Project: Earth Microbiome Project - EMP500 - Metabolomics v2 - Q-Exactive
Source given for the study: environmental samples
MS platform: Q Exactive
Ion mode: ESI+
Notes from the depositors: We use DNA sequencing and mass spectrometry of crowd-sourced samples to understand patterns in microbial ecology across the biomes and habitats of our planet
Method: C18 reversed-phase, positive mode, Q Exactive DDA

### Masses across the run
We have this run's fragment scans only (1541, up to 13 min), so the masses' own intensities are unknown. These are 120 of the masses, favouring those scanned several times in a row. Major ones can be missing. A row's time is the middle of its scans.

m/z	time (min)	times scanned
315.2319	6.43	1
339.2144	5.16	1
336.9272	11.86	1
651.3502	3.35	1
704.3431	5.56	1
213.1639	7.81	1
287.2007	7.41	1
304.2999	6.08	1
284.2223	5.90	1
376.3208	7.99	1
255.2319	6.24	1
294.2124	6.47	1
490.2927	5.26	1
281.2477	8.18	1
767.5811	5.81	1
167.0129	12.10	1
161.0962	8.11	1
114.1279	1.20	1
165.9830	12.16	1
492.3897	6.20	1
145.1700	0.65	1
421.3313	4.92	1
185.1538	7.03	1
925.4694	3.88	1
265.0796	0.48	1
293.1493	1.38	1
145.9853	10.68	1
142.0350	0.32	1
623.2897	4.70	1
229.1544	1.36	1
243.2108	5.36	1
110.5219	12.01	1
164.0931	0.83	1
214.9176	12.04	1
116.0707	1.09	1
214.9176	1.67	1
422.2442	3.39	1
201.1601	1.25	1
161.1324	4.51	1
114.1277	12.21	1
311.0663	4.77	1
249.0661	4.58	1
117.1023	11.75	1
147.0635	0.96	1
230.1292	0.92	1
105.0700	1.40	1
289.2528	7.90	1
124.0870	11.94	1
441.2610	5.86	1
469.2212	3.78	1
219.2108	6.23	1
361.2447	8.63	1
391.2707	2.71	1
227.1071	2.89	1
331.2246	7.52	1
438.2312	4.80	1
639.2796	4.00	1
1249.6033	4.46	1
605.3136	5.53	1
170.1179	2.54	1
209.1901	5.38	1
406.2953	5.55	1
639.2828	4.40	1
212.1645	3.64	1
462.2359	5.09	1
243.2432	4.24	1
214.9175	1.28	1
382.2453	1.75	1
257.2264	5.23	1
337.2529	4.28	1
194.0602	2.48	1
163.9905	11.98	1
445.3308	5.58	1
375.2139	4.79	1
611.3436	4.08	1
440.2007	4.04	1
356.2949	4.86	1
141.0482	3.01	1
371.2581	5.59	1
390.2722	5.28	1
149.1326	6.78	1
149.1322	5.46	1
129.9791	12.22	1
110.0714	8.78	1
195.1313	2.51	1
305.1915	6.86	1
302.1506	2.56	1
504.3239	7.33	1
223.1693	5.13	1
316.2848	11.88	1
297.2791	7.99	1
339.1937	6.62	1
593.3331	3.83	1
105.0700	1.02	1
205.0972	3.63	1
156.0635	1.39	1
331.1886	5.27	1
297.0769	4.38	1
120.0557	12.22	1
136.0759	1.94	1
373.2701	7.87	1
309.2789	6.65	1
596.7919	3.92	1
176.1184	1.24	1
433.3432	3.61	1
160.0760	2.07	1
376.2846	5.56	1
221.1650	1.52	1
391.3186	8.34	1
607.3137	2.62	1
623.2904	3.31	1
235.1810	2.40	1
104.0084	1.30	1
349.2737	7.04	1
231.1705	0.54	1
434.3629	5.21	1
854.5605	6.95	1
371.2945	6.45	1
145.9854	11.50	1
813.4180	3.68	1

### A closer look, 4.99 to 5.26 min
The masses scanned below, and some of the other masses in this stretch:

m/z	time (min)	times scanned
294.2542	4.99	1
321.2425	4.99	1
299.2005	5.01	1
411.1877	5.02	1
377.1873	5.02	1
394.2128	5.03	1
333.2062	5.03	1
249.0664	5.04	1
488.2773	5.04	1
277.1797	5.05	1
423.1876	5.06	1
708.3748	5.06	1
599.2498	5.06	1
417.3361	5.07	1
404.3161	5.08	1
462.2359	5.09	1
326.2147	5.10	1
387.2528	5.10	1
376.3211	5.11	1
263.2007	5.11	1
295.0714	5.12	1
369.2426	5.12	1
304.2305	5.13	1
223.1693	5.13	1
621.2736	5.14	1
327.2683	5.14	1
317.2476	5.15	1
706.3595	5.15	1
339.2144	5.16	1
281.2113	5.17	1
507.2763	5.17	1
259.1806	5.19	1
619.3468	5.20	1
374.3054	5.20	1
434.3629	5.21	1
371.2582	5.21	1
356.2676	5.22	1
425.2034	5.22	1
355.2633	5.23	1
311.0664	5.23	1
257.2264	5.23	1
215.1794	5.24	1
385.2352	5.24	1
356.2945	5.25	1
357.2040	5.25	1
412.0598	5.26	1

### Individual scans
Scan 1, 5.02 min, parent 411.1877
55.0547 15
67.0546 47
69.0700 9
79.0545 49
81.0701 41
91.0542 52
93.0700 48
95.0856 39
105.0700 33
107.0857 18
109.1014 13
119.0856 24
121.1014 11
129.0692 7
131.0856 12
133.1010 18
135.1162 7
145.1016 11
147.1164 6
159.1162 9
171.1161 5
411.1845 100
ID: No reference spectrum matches. Candidate ion formulas, none certain: C18H27N4O7+ 0.28; C29H28Cl+ 0.26. By mass alone: 145.1016 C11H13+, 133.1010 C10H13+, 131.0856 C10H11+, 121.1014 C9H13+, 119.0856 C9H11+, 109.1014 C8H13+, 107.0857 C8H11+, 105.0700 C8H9+, 95.0856 C7H11+, 93.0700 C7H9+, 91.0542 C7H7+, 81.0701 C6H9+, 79.0545 C6H7+, 69.0700 C5H9+, 67.0546 C5H7+, 55.0547 C4H7+.

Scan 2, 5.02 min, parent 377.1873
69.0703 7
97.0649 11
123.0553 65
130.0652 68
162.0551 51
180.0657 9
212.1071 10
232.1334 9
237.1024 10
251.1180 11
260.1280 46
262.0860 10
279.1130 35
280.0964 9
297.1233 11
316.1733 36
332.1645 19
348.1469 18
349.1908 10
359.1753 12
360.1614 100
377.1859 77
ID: Reads as metal adduct ion. (p = 0.50)

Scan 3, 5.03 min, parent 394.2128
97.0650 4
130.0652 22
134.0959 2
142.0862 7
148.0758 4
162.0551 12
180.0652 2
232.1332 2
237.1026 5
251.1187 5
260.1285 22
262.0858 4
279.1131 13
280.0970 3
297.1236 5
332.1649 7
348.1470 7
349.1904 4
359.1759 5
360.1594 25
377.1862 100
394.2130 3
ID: C23H28N3O3+; most likely C23H27N3O3 as [M+H]+. No structure assigned. (p = 0.78).
Peak assignments: 130.0652: C9H8N+; 142.0862: C7H12NO2+; 162.0551: C9H8NO2+; 237.1026: C15H13N2O+; 251.1187: C16H15N2O+; 260.1285: C15H18NO3+; 279.1131: C17H15N2O2+; 297.1236: C17H17N2O3+ (C6H11N lost); 332.1649: C22H22NO2+ (CH6N2O lost); 349.1904: C22H25N2O2+ (CH3NO lost); 359.1759: C23H23N2O2+ (H2O + NH3 lost); 377.1862: C23H25N2O3+ (NH3 lost); 394.2130: precursor

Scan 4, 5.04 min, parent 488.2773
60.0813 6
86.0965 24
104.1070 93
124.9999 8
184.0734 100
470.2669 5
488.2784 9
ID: Fragments are those of a lysophosphatidylcholine. Mass fits LPC 16:4, C24H42NO7P, as [M+H]+.
Peak assignments: 60.0813: C3H10N+; 86.0965: C5H12N+; 104.1070: C5H14NO+; 124.9999: C2H6O4P+; 184.0734: C5H15NO4P+; 470.2669: C24H41NO6P+ (H2O lost); 488.2784: precursor

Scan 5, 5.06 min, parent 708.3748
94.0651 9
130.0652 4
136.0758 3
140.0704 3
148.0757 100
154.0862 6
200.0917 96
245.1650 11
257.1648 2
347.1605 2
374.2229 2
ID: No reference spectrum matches. No confident formula. By mass alone: 154.0862 C8H12NO2+, 94.0651 C6H8N+.

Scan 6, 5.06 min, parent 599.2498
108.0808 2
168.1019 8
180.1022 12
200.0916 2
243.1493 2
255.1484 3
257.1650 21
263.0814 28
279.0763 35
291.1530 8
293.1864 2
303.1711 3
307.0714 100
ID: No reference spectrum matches. Candidate ion formulas, none certain: C30H41ClN2NaO7+ 0.13.

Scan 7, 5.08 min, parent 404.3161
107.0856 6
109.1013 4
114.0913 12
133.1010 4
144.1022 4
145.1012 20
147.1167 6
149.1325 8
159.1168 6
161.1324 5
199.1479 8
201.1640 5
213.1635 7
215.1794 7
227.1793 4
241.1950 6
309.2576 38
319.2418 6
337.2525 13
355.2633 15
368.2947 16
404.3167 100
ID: C25H42NO3+; most likely C25H41NO3 as [M+H]+. No structure assigned. (p = 0.81). Class: Steroids and steroid derivatives.
Peak assignments: 107.0856: C8H11+; 109.1013: C8H13+; 114.0913: C6H12NO+; 133.1010: C10H13+; 144.1022: C7H14NO2+; 145.1012: C11H13+; 147.1167: C11H15+; 149.1325: C11H17+; 159.1168: C12H15+; 161.1324: C12H17+; 199.1479: C15H19+; 201.1640: C15H21+; 213.1635: C16H21+; 215.1794: C16H23+; 227.1793: C17H23+; 241.1950: C18H25+; 309.2576: C23H33+; 319.2418: C24H31+; 337.2525: C24H33O+; 355.2633: C24H35O2+; 368.2947: C25H38NO+ (2 H2O lost); 404.3167: precursor
Candidates for C25H41NO3 [M+H]+, with the chance of each: CNC(=O)CCC(C)C1CCC2C3CCC4CC(O)CCC4(C)C3CC(=O)C12C (in silico), p=0.10; COC(=O)CCC(C)C1CCC2C3CCC4CC(N)CCC4(C)C3CC(=O)C12C, p=0.04; something else, p=0.86

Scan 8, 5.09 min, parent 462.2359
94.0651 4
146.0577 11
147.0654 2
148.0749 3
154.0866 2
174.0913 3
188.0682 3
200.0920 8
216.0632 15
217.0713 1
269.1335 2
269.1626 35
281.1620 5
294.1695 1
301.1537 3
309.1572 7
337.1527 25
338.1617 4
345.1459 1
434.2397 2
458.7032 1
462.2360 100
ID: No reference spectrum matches. No confident formula. By mass alone: 154.0866 C8H12NO2+, 147.0654 C6H11O4+, 94.0651 C6H8N+.

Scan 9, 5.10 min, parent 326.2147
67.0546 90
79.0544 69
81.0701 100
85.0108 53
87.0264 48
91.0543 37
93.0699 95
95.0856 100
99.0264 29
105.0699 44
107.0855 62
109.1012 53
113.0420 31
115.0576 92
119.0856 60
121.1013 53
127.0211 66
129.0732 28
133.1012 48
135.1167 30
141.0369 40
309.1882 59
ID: Best ion formula, uncertain: C18H32NO2S+. (p = 0.83).
Peak assignments: 67.0546: C5H7+; 79.0544: C6H7+; 81.0701: C6H9+; 85.0108: C4H5S+; 87.0264: C4H7S+; 91.0543: C7H7+; 93.0699: C7H9+; 95.0856: C7H11+; 99.0264: C5H7S+; 105.0699: C8H9+; 107.0855: C8H11+; 109.1012: C8H13+; 113.0420: C6H9S+; 115.0576: C6H11S+; 119.0856: C9H11+; 121.1013: C9H13+; 127.0211: C6H7OS+; 129.0732: C7H13S+; 133.1012: C10H13+; 135.1167: C10H15+; 141.0369: C7H9OS+; 309.1882: C18H29O2S+ (NH3 lost)

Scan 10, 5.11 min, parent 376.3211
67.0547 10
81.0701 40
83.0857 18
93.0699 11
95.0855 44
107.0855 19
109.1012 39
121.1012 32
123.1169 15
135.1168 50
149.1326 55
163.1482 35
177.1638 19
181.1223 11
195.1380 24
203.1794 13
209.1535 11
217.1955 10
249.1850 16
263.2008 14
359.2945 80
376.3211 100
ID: Ion formula C24H42NO2+; adduct and structure open. (p = 1.00). Class: Steroids and steroid derivatives.
Peak assignments: 67.0547: C5H7+; 81.0701: C6H9+; 83.0857: C6H11+; 93.0699: C7H9+; 95.0855: C7H11+; 107.0855: C8H11+; 109.1012: C8H13+; 121.1012: C9H13+; 123.1169: C9H15+; 135.1168: C10H15+; 149.1326: C11H17+; 163.1482: C12H19+; 177.1638: C13H21+; 181.1223: C11H17O2+; 195.1380: C12H19O2+; 203.1794: C15H23+; 209.1535: C13H21O2+; 217.1955: C16H25+; 249.1850: C16H25O2+; 263.2008: C17H27O2+; 359.2945: C24H39O2+ (NH3 lost); 376.3211: precursor

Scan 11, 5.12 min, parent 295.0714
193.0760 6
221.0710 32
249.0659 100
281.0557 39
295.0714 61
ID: Ion formula C16H11N2O4+; adduct and structure open. (p = 0.99).
Peak assignments: 193.0760: C13H9N2+; 221.0710: C14H9N2O+ (C2H2O3 lost); 249.0659: C15H9N2O2+ (CH2O2 lost); 281.0557: C15H9N2O4+ (CH2 lost); 295.0714: precursor

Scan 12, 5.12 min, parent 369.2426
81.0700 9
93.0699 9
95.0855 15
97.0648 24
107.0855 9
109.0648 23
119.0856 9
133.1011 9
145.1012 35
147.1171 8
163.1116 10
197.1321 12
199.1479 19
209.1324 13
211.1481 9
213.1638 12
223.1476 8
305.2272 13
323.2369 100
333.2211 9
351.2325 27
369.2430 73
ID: Ion formula C24H33O3+; adduct and structure open. (p = 1.00). Class: Steroids and steroid derivatives.
Peak assignments: 81.0700: C6H9+; 93.0699: C7H9+; 95.0855: C7H11+; 97.0648: C6H9O+; 107.0855: C8H11+; 109.0648: C7H9O+; 119.0856: C9H11+; 133.1011: C10H13+; 145.1012: C11H13+; 147.1171: C11H15+; 163.1116: C11H15O+; 197.1321: C15H17+; 199.1479: C15H19+; 209.1324: C16H17+; 211.1481: C16H19+; 213.1638: C16H21+; 223.1476: C17H19+; 305.2272: C23H29+ (CH2O2 + H2O lost); 323.2369: C23H31O+ (CH2O2 lost); 333.2211: C24H29O+ (2 H2O lost); 351.2325: C24H31O2+ (H2O lost); 369.2430: precursor

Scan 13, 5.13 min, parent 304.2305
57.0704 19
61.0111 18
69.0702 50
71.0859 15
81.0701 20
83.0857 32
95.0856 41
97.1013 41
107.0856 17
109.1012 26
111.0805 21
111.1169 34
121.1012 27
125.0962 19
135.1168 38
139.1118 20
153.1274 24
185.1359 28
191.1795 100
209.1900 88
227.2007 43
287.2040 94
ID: Ion formula C16H34NO2S+; adduct and structure open. (p = 0.92).
Peak assignments: 57.0704: C4H9+; 61.0111: C2H5S+; 69.0702: C5H9+; 71.0859: C5H11+; 81.0701: C6H9+; 83.0857: C6H11+; 95.0856: C7H11+; 97.1013: C7H13+; 107.0856: C8H11+; 109.1012: C8H13+; 111.0805: C7H11O+; 111.1169: C8H15+; 121.1012: C9H13+; 125.0962: C8H13O+; 135.1168: C10H15+; 139.1118: C9H15O+; 153.1274: C10H17O+; 185.1359: C11H21S+; 191.1795: C14H23+; 209.1900: C14H25O+; 227.2007: C14H27O2+ (C2H7NS lost); 287.2040: C16H31O2S+ (NH3 lost)

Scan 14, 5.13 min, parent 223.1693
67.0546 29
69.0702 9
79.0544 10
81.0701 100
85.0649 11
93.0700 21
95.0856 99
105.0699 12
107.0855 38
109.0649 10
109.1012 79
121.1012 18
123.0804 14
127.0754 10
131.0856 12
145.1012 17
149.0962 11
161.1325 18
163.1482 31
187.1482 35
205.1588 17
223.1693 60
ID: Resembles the [M+H-H2O]+ spectrum of 5-hydroxyculmorin (CC1(C)C(O)CCC2(C)C3C(O)CC2(C)C(O)C31, m/z 237.1849); the precursor differs by -CH2. 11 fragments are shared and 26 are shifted. Ion formula C14H23O2+. The scaffold is a hypothesis.
Peak assignments: 67.0546: C5H7+; 69.0702: C5H9+; 79.0544: C6H7+; 81.0701: C6H9+; 85.0649: C5H9O+; 93.0700: C7H9+; 95.0856: C7H11+; 105.0699: C8H9+; 107.0855: C8H11+; 109.0649: C7H9O+; 109.1012: C8H13+; 121.1012: C9H13+; 123.0804: C8H11O+; 145.1012: C11H13+; 149.0962: C10H13O+ (C4H10O lost); 161.1325: C12H17+ (C2H6O2 lost); 163.1482: C12H19+ (C2H4O2 lost); 187.1482: C14H19+ (2 H2O lost); 205.1588: C14H21O+ (H2O lost); 223.1693: precursor

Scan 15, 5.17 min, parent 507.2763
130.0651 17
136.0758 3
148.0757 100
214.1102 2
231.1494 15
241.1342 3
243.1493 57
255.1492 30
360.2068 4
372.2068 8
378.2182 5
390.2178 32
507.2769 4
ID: Ion formula C32H35N4O2+; adduct and structure open. (p = 0.97). Class: Indoles and derivatives.
Peak assignments: 130.0651: C9H8N+; 148.0757: C9H10NO+; 231.1494: C14H19N2O+; 243.1493: C15H19N2O+; 255.1492: C16H19N2O+; 372.2068: C24H26N3O+; 378.2182: C23H28N3O2+; 390.2178: C24H28N3O2+; 507.2769: precursor

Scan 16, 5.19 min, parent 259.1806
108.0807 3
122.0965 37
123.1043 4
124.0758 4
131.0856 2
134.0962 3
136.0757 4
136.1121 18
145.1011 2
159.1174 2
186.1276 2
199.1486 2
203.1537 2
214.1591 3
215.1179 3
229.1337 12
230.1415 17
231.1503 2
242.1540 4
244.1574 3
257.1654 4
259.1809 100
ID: C16H23N2O+; most likely C16H22N2O as [M+H]+. No structure assigned. (p = 0.80).
Peak assignments: 108.0807: C7H10N+; 122.0965: C8H12N+; 124.0758: C7H10NO+; 131.0856: C10H11+; 134.0962: C9H12N+; 136.0757: C8H10NO+; 136.1121: C9H14N+; 145.1011: C11H13+; 159.1174: C12H15+; 186.1276: C13H16N+ (C3H7NO lost); 199.1486: C15H19+ (CH4N2O lost); 203.1537: C13H19N2+ (C3H4O lost); 214.1591: C15H20N+ (CH3NO lost); 215.1179: C13H15N2O+ (C3H8 lost); 229.1337: C14H17N2O+ (C2H6 lost); 230.1415: C14H18N2O+•; 231.1503: C14H19N2O+ (C2H4 lost); 242.1540: C16H20NO+ (NH3 lost); 259.1809: precursor

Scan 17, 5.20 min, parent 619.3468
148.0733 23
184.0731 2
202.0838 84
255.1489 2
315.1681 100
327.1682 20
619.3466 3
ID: [M+Na]+ of C33H48N4O6, probably Stercobilinogen, CCC1C(=O)NC(Cc2[nH]c(Cc3[nH]c(CC4NC(=O)C(C)C4CC)c(C)c3CCC(=O)O)c(CCC(=O)O)c2C)C1C. (p = 0.77).
Peak assignments: 148.0733: C7H11NNaO+; 202.0838: C10H13NNaO2+; 315.1681: C16H24N2NaO3+; 327.1682: C17H24N2NaO3+; 619.3466: precursor
Candidates for C33H48N4O6 [M+Na]+, with the chance of each: Stercobilinogen, CCC1C(=O)NC(Cc2[nH]c(Cc3[nH]c(CC4NC(=O)C(C)C4CC)c(C)c3CCC(=O)O)c(CCC(=O)O)c2C)C1C, p=0.77; something else, p=0.23

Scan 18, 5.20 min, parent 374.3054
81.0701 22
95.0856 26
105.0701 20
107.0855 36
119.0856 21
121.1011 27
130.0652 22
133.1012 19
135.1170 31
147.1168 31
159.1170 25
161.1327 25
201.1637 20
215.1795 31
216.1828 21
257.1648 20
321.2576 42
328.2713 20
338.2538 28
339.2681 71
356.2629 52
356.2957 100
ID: Ion formula C24H40NO2+; adduct and structure open. (p = 0.98). Class: Steroids and steroid derivatives.
Peak assignments: 81.0701: C6H9+; 95.0856: C7H11+; 105.0701: C8H9+; 107.0855: C8H11+; 119.0856: C9H11+; 121.1011: C9H13+; 130.0652: C9H8N+; 133.1012: C10H13+; 135.1170: C10H15+; 147.1168: C11H15+; 159.1170: C12H15+; 161.1327: C12H17+; 201.1637: C15H21+; 215.1795: C16H23+; 321.2576: C24H33+ (2 H2O + NH3 lost); 339.2681: C24H35O+ (H2O + NH3 lost); 356.2957: C24H38NO+ (H2O lost)
Candidates, with the chance of each: CC(CCC(N)=O)C1CCC2C3CCC4CC(O)CCC4(C)C3CC(O)C12C as [M+H-H2O]+, p=0.30; CC(CCC(N)=O)C1CCC2C3CCC4CC(=O)CCC4(C)C3CCC12C as [M+H]+ (in silico), p=0.06; CC(CCC(=O)O)C1CCC2C3CCC4CC(N)CCC4(C)C3CC(O)C12C as [M+H-H2O]+, p=0.04; something else, p=0.60

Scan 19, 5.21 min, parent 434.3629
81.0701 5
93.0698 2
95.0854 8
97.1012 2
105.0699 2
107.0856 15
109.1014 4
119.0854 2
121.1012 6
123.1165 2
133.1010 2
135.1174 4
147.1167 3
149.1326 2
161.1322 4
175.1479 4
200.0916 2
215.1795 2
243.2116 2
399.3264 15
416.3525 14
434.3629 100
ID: Ion formula C27H48NO3+; adduct and structure open. (p = 1.00). Class: Steroids and steroid derivatives.
Peak assignments: 81.0701: C6H9+; 93.0698: C7H9+; 95.0854: C7H11+; 97.1012: C7H13+; 105.0699: C8H9+; 107.0856: C8H11+; 109.1014: C8H13+; 119.0854: C9H11+; 121.1012: C9H13+; 123.1165: C9H15+; 133.1010: C10H13+; 135.1174: C10H15+; 147.1167: C11H15+; 149.1326: C11H17+; 161.1322: C12H17+; 175.1479: C13H19+; 215.1795: C16H23+; 243.2116: C18H27+; 399.3264: C27H43O2+ (H2O + NH3 lost); 416.3525: C27H46NO2+ (H2O lost); 434.3629: precursor

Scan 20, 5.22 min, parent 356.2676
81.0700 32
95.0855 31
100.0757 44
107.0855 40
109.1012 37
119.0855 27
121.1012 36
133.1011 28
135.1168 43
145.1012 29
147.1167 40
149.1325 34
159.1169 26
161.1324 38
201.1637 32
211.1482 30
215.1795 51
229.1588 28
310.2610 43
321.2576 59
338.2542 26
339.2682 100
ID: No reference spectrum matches. No confident formula. Neutral losses: CH2O2 to 310.2610. By mass alone: 161.1324 C12H17+, 159.1169 C12H15+, 149.1325 C11H17+, 147.1167 C11H15+, 145.1012 C11H13+, 135.1168 C10H15+, 133.1011 C10H13+, 121.1012 C9H13+, 119.0855 C9H11+, 109.1012 C8H13+, 107.0855 C8H11+, 100.0757 C5H10NO+, 95.0855 C7H11+, 81.0700 C6H9+.

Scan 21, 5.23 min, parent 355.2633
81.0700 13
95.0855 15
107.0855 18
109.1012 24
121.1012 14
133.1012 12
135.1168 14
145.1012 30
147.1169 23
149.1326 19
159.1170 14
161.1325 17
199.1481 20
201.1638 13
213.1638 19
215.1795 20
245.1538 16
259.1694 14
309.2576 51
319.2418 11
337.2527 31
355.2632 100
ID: Neutral formula C24H38O4 ([M+H-2H2O]+); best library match 12-Ketolithocholic acid, SMILES CC(CCC(=O)O)C1CCC2C3CCC4CC(O)CCC4(C)C3CC(=O)C12C. Compound class: Steroids and steroid derivatives.
Peak assignments: 95.0855: C7H11+; 107.0855: C8H11+; 109.1012: C8H13+; 121.1012: C9H13+; 133.1012: C10H13+; 135.1168: C10H15+; 145.1012: C11H13+; 147.1169: C11H15+; 149.1326: C11H17+; 159.1170: C12H15+; 161.1325: C12H17+; 199.1481: C15H19+; 201.1638: C15H21+; 213.1638: C16H21+; 215.1795: C16H23+; 245.1538: C16H21O2+; 259.1694: C17H23O2+ (C7H12 lost); 309.2576: C23H33+ (CH2O2 lost); 319.2418: C24H31+ (2 H2O lost); 337.2527: C24H33O+ (H2O lost); 355.2632: precursor

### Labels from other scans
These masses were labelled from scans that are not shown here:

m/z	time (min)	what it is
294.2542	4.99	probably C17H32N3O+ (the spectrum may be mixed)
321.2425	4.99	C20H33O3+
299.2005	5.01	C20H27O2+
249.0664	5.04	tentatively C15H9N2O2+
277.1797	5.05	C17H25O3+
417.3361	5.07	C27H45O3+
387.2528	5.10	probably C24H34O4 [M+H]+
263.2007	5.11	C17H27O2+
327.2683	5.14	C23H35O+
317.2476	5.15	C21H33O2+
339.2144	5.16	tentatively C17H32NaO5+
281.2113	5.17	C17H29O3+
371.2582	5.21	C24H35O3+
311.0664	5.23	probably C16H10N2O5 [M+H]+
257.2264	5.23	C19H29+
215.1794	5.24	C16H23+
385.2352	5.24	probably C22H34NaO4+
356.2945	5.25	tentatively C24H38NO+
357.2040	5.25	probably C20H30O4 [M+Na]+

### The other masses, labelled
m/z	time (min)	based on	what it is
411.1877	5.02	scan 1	unknown
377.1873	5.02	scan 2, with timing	probably [M+H-NH3]+ of the molecule that gives 394.2128 (C23H27N3O3)
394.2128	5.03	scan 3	probably C23H27N3O3 [M+H]+
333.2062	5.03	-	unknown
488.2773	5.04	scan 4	LPC 16:4, C24H42NO7P [M+H]+
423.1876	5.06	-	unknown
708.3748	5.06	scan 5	unknown
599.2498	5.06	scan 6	unknown
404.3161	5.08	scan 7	probably C25H41NO3 [M+H]+
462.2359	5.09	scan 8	unknown
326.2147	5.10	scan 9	tentatively C18H32NO2S+
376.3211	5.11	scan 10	C24H42NO2+
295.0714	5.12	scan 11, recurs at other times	C16H11N2O4+ (perhaps background, or a peak's tail)
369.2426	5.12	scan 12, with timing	probably [M+H-H2O]+ of the molecule that gives 387.2528 (C24H34O4)
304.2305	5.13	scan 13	C16H34NO2S+
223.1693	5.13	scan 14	C14H23O2+
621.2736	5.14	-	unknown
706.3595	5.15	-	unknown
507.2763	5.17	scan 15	C32H35N4O2+
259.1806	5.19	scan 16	probably C16H22N2O [M+H]+
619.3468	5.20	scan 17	likely Stercobilinogen, C33H48N4O6 [M+Na]+
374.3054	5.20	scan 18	C24H40NO2+
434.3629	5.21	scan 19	C27H48NO3+
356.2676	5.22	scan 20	unknown
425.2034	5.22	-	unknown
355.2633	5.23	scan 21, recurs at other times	putatively 12-Ketolithocholic acid, C24H38O4 [M+H-2H2O]+ (perhaps background, or a peak's tail)
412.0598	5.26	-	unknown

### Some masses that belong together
- At 5.03 min, 2 masses probably come from one molecule, C23H27N3O3: 394.2128 [M+H]+ and 377.1873 [M+H-NH3]+.
- At 5.10 min, 2 masses probably come from one molecule, C24H34O4: 387.2528 [M+H]+ and 369.2426 [M+H-H2O]+.